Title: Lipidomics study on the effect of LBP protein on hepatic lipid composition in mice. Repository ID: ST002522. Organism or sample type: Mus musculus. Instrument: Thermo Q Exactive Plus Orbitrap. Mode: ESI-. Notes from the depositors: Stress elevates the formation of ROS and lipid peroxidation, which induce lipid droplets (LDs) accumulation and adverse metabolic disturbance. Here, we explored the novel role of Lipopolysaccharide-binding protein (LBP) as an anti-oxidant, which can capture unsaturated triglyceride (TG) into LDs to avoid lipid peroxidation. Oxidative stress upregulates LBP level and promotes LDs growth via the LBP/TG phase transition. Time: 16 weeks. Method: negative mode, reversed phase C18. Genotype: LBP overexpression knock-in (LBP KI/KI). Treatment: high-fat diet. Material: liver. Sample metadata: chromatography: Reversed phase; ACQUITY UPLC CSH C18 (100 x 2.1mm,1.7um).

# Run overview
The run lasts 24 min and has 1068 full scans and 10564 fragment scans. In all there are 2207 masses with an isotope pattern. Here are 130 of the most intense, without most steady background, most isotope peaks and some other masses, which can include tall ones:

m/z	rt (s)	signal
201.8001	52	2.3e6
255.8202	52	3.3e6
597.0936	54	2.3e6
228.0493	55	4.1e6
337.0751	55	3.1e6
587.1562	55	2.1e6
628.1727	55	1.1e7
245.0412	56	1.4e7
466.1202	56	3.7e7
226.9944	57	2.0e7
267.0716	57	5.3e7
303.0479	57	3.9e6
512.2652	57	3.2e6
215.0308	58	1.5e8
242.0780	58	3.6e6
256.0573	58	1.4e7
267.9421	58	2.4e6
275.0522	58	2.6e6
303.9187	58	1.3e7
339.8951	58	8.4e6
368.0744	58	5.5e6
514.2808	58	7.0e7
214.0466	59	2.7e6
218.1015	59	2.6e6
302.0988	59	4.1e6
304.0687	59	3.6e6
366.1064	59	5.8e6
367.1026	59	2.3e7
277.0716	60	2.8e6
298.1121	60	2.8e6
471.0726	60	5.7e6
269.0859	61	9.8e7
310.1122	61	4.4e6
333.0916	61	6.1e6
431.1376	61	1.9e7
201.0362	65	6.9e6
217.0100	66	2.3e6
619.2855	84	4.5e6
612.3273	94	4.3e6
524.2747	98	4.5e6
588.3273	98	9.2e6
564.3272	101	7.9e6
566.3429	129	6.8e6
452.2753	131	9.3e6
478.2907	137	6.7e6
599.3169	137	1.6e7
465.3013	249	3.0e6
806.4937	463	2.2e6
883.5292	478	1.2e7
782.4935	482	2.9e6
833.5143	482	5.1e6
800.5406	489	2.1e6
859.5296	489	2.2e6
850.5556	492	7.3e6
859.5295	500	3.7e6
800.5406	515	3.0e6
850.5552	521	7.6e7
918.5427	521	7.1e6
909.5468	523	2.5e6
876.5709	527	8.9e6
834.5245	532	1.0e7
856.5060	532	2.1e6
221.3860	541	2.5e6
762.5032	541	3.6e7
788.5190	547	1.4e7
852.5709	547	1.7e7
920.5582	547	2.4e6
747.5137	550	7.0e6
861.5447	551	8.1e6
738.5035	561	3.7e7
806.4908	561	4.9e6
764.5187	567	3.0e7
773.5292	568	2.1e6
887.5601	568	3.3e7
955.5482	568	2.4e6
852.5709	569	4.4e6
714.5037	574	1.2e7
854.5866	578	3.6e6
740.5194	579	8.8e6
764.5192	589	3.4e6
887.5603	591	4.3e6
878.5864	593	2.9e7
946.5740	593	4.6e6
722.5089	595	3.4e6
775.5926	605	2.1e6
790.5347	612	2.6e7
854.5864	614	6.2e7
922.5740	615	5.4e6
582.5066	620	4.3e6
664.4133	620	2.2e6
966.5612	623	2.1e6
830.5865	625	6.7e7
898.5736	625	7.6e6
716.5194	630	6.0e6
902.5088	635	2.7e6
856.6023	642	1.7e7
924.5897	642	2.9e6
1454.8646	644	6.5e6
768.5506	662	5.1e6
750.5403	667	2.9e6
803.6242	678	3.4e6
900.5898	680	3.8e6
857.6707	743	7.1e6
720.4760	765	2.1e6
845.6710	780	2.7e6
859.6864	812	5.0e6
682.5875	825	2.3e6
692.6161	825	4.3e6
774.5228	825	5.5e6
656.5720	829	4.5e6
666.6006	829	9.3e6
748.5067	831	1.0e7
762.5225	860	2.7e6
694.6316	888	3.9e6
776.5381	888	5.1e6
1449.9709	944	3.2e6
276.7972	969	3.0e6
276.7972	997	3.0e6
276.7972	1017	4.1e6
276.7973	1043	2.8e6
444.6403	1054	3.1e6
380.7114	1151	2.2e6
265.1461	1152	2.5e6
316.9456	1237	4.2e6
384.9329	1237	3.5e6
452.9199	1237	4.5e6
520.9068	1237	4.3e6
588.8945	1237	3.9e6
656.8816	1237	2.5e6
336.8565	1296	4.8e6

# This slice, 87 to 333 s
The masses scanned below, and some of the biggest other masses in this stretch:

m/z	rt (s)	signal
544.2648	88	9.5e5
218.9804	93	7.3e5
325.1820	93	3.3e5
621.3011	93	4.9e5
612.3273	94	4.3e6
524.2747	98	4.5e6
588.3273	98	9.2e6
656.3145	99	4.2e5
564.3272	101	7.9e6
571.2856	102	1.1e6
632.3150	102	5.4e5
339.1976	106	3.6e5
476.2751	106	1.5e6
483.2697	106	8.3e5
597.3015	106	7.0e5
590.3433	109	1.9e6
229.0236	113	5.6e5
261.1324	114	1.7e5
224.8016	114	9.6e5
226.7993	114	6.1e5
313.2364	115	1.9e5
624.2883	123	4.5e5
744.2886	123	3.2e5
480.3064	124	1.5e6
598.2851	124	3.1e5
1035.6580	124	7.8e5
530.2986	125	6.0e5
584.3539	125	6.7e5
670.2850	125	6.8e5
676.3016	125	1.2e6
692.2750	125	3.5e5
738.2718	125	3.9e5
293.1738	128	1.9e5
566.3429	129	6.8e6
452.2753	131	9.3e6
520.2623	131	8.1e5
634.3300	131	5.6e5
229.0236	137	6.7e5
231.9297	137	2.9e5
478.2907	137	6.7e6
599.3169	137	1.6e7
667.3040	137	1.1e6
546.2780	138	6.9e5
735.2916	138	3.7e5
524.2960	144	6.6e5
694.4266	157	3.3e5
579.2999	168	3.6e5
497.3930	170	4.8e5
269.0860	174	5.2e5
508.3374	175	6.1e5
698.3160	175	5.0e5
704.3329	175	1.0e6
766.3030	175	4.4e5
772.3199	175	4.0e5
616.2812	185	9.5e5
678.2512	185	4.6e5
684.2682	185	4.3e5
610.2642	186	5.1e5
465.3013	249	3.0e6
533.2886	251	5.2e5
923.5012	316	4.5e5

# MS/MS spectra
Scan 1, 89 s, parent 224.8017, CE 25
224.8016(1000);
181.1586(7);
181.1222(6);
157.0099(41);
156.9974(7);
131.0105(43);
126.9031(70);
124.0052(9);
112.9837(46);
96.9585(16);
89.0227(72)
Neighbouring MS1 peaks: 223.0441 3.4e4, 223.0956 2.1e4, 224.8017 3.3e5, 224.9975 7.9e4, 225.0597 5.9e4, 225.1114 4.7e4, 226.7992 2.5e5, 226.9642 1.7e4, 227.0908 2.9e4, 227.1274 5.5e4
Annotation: Reads as inorganic or metal-containing ion. This scan alone may not settle the call. Confidence 0.78.

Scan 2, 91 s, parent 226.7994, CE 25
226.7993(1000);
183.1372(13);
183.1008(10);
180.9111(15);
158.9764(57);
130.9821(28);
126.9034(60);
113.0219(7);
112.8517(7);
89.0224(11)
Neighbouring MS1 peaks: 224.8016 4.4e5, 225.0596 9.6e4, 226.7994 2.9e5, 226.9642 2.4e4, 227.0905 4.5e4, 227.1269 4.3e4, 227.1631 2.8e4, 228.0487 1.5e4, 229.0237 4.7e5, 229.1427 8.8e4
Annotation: Reads as inorganic or metal-containing ion. Confidence 0.80.

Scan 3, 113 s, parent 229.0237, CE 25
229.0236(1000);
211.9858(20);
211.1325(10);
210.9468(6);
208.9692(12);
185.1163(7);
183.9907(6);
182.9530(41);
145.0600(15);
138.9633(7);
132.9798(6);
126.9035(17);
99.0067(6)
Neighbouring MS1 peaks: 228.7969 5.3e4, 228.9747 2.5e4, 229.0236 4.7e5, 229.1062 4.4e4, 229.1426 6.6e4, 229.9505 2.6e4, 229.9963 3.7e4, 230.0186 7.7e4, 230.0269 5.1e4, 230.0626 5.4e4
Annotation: Reads as inorganic or metal-containing ion. Confidence 0.80.

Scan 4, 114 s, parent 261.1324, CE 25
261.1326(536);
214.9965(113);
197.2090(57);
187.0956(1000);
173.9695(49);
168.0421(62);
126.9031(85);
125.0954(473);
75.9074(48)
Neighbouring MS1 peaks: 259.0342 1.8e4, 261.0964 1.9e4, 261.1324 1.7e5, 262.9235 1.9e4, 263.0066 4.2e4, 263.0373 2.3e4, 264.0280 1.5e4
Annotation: Peaks explained: 187.0956 C9H15O4-, 125.0954 C8H13O-. Ion formula probably C12H21O6-. Confidence 0.89.

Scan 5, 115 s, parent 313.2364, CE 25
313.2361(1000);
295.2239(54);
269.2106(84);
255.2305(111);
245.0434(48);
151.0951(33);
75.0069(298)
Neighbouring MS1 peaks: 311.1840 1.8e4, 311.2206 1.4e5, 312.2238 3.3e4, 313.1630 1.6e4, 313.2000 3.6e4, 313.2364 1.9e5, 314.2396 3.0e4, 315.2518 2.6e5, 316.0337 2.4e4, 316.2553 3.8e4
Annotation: Ion formula probably C18H33O4-.

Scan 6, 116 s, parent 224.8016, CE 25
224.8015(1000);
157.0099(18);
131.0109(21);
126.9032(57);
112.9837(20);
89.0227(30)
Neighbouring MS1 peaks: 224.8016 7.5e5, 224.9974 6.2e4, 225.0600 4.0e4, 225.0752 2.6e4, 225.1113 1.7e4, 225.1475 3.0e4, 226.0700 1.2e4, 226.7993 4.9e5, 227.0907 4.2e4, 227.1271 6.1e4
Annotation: Reads as inorganic or metal-containing ion. This scan alone may not settle the call. Confidence 0.78.

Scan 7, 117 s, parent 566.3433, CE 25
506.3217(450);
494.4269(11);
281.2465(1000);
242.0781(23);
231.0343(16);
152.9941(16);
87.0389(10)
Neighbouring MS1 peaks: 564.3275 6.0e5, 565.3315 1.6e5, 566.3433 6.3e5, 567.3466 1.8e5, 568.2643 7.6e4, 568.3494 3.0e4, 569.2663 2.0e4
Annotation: Peaks explained: 506.3217 C25H49NO7P-, 281.2465 C18H33O2-. Lipid: LPC 18:1 (C26H52NO7P, [M+HCOO]-).

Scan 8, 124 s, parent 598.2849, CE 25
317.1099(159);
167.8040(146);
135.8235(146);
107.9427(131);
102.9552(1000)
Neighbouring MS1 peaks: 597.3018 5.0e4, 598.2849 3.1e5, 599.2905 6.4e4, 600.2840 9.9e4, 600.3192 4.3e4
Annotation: Ion formula probably C25H51ClNNaO9P-. Another ion of the same compound would help confirm this. Confidence 0.80.

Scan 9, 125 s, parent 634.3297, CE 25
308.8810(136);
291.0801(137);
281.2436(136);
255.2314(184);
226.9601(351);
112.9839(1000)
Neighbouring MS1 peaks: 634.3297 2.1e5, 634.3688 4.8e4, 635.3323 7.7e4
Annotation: Elutes with scan 7, and the two masses fit one molecule, C26H52NO7P, as [M+HCOO]- there and [M+HCOO+HCOONa]- here. The ion is then C28H54NNaO11P-.

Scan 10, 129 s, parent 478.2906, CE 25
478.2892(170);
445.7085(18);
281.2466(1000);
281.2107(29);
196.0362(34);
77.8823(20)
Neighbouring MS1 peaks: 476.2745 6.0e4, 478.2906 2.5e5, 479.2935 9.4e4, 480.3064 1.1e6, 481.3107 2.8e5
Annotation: Level 3: LPE 18:1 | C23H46NO7P | [M-H]-.

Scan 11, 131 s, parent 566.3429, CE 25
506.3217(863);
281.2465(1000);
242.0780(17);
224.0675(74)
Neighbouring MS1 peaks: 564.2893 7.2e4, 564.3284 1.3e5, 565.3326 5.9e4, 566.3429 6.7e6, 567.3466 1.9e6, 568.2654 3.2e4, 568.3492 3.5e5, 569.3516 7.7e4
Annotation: Fragment formulas: 506.3217 C25H49NO7P-, 281.2465 C18H33O2-, 224.0675 C7H15NO5P-. C27H53NO9P-; most likely C26H52NO7P as [M+HCOO]-. No structure assigned. Confidence 0.99. Likely class: Glycerophospholipids.

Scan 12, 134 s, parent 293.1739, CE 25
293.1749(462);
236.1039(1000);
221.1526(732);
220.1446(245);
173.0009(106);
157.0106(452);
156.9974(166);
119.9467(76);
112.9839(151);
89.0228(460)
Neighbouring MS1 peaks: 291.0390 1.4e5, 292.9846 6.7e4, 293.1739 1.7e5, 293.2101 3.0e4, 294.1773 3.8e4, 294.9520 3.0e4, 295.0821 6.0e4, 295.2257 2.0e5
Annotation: Assigned product ions: 221.1526 C14H21O2-, 89.0228 C3H5O3-. C17H25O4-; most likely C17H26O4 as [M-H]-. No structure assigned. Confidence 0.97.

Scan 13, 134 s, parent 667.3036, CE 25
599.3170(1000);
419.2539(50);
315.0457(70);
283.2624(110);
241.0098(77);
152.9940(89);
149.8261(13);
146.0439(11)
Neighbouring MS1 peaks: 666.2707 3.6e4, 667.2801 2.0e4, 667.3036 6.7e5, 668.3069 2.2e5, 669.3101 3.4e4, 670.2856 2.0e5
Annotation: Likely the lipid LPI 18:0 (C27H53O12P, [M-H+HCOONa]-). Another ion of the same compound would help confirm this. Confidence 0.78.

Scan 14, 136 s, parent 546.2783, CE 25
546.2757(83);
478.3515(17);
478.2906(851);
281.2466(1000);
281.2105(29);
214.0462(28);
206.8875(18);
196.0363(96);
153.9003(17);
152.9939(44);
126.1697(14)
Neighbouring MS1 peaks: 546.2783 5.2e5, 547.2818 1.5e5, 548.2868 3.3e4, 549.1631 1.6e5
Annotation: Comes out with scan 10, and the two masses fit one molecule, C23H46NO7P, as [M-H]- there and [M-H+HCOONa]- here. That would make the ion C24H46NNaO9P-.

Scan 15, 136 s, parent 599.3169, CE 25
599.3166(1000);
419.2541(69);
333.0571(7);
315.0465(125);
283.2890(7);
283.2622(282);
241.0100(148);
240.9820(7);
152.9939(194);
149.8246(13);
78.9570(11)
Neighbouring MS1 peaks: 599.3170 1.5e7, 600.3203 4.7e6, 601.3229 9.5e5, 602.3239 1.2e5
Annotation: Elutes with scan 13, and the two masses fit one molecule, C27H53O12P, as [M-H+HCOONa]- there and [M-H]- here. Fragments: 283.2622 C18H35O2-, 152.9939 C3H6O5P-. LPI 18:0, C27H53O12P, [M-H]-; lysophosphatidylinositol by its class-specific fragments.

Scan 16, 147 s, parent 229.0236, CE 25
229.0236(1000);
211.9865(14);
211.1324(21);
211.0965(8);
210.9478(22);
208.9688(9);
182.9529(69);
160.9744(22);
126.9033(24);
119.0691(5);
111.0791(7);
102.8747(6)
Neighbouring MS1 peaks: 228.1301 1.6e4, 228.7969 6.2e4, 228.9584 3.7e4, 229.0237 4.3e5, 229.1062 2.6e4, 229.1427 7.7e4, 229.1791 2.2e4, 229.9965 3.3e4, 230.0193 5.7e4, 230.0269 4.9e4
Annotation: Reads as inorganic or metal-containing ion. Confidence 0.80.

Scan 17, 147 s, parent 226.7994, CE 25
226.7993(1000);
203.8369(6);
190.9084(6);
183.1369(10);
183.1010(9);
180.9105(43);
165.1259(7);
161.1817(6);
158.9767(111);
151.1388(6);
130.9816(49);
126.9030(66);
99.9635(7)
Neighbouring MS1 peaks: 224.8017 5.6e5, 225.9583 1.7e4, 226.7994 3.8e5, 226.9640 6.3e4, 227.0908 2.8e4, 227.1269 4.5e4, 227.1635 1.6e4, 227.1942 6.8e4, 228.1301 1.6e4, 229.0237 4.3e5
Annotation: Reads as inorganic or metal-containing ion. Confidence 0.80.

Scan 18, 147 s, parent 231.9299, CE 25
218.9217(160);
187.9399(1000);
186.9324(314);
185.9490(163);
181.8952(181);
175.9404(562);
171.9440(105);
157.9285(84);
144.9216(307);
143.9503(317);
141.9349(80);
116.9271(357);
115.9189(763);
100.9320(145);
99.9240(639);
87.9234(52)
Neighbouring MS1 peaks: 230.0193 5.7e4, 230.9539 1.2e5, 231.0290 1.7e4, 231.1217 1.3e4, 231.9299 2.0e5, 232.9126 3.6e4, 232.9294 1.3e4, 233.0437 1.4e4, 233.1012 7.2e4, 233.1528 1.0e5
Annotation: Reads as inorganic or metal-containing ion. Confidence 0.80.

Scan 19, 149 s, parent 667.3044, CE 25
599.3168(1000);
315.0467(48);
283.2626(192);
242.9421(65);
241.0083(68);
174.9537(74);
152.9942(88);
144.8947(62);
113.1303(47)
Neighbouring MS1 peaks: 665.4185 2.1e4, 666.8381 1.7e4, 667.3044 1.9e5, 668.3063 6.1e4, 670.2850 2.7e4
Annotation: Likely the lipid LPI 18:0 (C27H53O12P, [M-H+HCOONa]-). Another ion of the same compound would help confirm this. Confidence 0.79.

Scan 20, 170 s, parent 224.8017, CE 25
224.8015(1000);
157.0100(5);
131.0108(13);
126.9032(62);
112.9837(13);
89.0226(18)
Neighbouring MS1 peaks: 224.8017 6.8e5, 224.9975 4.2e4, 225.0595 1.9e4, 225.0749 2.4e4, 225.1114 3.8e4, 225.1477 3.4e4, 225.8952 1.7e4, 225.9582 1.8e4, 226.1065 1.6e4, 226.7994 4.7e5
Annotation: Reads as inorganic or metal-containing ion. This scan alone may not settle the call. Confidence 0.78.

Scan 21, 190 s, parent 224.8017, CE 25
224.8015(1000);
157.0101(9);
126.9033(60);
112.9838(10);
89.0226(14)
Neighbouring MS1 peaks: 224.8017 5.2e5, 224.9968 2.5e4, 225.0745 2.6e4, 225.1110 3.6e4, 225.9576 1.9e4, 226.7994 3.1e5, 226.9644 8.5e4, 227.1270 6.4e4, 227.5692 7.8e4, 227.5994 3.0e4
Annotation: Reads as inorganic or metal-containing ion. This scan alone may not settle the call. Confidence 0.78.

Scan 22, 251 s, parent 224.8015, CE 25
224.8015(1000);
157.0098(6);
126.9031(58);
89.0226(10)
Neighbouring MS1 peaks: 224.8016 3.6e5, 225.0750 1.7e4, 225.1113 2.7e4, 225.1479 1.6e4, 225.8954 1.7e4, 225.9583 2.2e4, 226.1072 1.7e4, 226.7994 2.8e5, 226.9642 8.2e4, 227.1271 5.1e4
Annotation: Reads as inorganic or metal-containing ion. This scan alone may not settle the call. Confidence 0.78.

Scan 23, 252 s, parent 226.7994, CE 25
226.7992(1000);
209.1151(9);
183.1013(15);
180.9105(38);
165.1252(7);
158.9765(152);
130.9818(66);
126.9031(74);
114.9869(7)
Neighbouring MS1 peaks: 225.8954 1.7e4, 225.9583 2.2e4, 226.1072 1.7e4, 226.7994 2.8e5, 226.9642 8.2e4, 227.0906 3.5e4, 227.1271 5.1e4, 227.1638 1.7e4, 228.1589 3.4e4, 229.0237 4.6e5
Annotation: Reads as inorganic or metal-containing ion. Confidence 0.80.

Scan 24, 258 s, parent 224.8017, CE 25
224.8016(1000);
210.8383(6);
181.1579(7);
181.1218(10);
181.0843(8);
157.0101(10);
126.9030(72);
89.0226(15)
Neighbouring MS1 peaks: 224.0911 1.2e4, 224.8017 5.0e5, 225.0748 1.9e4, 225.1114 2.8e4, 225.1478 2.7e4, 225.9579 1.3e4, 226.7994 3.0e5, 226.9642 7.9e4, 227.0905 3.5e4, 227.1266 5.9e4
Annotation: Reads as inorganic or metal-containing ion. This scan alone may not settle the call. Confidence 0.78.

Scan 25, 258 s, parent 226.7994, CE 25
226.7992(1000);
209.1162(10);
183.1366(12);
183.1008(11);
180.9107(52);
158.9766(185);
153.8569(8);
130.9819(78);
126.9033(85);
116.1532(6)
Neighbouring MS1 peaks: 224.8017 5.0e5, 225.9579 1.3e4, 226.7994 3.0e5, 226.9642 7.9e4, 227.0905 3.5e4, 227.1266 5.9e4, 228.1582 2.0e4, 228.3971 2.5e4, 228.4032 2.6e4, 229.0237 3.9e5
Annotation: Reads as inorganic or metal-containing ion. Confidence 0.80.

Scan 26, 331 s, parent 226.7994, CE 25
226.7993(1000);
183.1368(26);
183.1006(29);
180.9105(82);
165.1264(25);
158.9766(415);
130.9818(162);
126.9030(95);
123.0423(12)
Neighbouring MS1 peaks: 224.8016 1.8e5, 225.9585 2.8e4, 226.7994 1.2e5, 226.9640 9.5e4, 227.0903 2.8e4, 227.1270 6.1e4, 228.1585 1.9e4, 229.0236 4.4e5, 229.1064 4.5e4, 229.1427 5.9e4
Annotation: Reads as inorganic or metal-containing ion. Confidence 0.80. The spectrum may be mixed.

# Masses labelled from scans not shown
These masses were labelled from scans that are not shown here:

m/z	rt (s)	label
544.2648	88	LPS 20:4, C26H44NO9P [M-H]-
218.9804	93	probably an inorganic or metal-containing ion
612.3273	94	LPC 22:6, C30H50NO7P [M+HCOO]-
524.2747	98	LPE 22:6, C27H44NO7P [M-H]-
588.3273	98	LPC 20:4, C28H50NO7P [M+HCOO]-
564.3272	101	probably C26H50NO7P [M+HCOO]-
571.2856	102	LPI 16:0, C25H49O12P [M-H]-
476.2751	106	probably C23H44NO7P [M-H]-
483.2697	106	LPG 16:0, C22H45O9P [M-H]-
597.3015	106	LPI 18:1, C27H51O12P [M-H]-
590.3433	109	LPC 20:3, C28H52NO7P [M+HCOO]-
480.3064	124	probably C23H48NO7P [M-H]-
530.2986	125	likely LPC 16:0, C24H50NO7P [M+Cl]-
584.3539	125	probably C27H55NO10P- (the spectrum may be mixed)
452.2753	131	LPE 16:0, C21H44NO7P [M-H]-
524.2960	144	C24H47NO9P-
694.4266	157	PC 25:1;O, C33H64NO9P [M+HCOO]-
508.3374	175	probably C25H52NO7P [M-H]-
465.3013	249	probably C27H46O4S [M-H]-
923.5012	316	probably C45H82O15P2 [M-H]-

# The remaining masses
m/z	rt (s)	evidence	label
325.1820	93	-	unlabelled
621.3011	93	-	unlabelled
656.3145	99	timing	probably [M+HCOO+HCOONa]- of the molecule that gives 588.3273 (LPC 20:4)
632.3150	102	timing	probably [M+HCOO+HCOONa]- of the molecule that gives 564.3272 (C26H50NO7P)
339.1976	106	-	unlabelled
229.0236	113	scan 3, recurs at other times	probably an inorganic or metal-containing ion (perhaps background, or a peak's tail)
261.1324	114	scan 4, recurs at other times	tentatively C12H21O6- (perhaps background, or a peak's tail)
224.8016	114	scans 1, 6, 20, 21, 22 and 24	probably an inorganic or metal-containing ion
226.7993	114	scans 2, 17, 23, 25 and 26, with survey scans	probably an isotope peak of 224.8016
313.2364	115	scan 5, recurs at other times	tentatively C18H33O4- (perhaps background, or a peak's tail)
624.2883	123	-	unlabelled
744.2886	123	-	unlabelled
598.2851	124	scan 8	tentatively C25H51ClNNaO9P-
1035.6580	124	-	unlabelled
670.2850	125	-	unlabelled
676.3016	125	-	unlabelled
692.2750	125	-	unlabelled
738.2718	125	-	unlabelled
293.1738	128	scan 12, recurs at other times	probably C17H26O4 [M-H]- (perhaps background, or a peak's tail)
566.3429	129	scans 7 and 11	LPC 18:1, C26H52NO7P [M+HCOO]-
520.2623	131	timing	probably [M-H+HCOONa]- of the molecule that gives 452.2753 (LPE 16:0)
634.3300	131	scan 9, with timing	probably [M+HCOO+HCOONa]- of the molecule that gives 566.3429 (LPC 18:1)
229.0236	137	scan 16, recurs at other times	probably an inorganic or metal-containing ion (perhaps background, or a peak's tail)
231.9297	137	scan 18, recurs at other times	probably an inorganic or metal-containing ion (perhaps background, or a peak's tail)
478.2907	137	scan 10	LPE 18:1, C23H46NO7P [M-H]-
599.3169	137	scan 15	LPI 18:0, C27H53O12P [M-H]-
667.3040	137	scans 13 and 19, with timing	probably [M-H+HCOONa]- of the molecule that gives 599.3169 (LPI 18:0)
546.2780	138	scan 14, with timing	probably [M-H+HCOONa]- of the molecule that gives 478.2907 (LPE 18:1)
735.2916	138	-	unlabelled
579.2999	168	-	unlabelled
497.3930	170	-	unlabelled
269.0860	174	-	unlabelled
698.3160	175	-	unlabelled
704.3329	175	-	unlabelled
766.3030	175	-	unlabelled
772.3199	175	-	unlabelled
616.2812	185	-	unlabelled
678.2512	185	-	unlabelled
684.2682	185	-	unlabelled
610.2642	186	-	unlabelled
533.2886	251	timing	probably [M-H+HCOONa]- of the molecule that gives 465.3013 (C27H46O4S)

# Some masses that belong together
- At 98 s, 2 masses probably come from one molecule, LPC 20:4 (C28H50NO7P): 588.3273 [M+HCOO]- and 656.3145 [M+HCOO+HCOONa]-.
- At 101 s, 2 masses probably come from one molecule, C26H50NO7P: 564.3272 [M+HCOO]- and 632.3150 [M+HCOO+HCOONa]-.
- At 129 s, 2 masses probably come from one molecule, LPC 18:1 (C26H52NO7P): 566.3429 [M+HCOO]- and 634.3300 [M+HCOO+HCOONa]-.
- At 131 s, 2 masses probably come from one molecule, LPE 16:0 (C21H44NO7P): 452.2753 [M-H]- and 520.2623 [M-H+HCOONa]-.
- At 137 s, 2 masses probably come from one molecule, LPI 18:0 (C27H53O12P): 599.3169 [M-H]- and 667.3040 [M-H+HCOONa]-.
- At 137 s, 2 masses probably come from one molecule, LPE 18:1 (C23H46NO7P): 478.2907 [M-H]- and 546.2780 [M-H+HCOONa]-.
- At 249 s, 2 masses probably come from one molecule, C27H46O4S: 465.3013 [M-H]- and 533.2886 [M-H+HCOONa]-.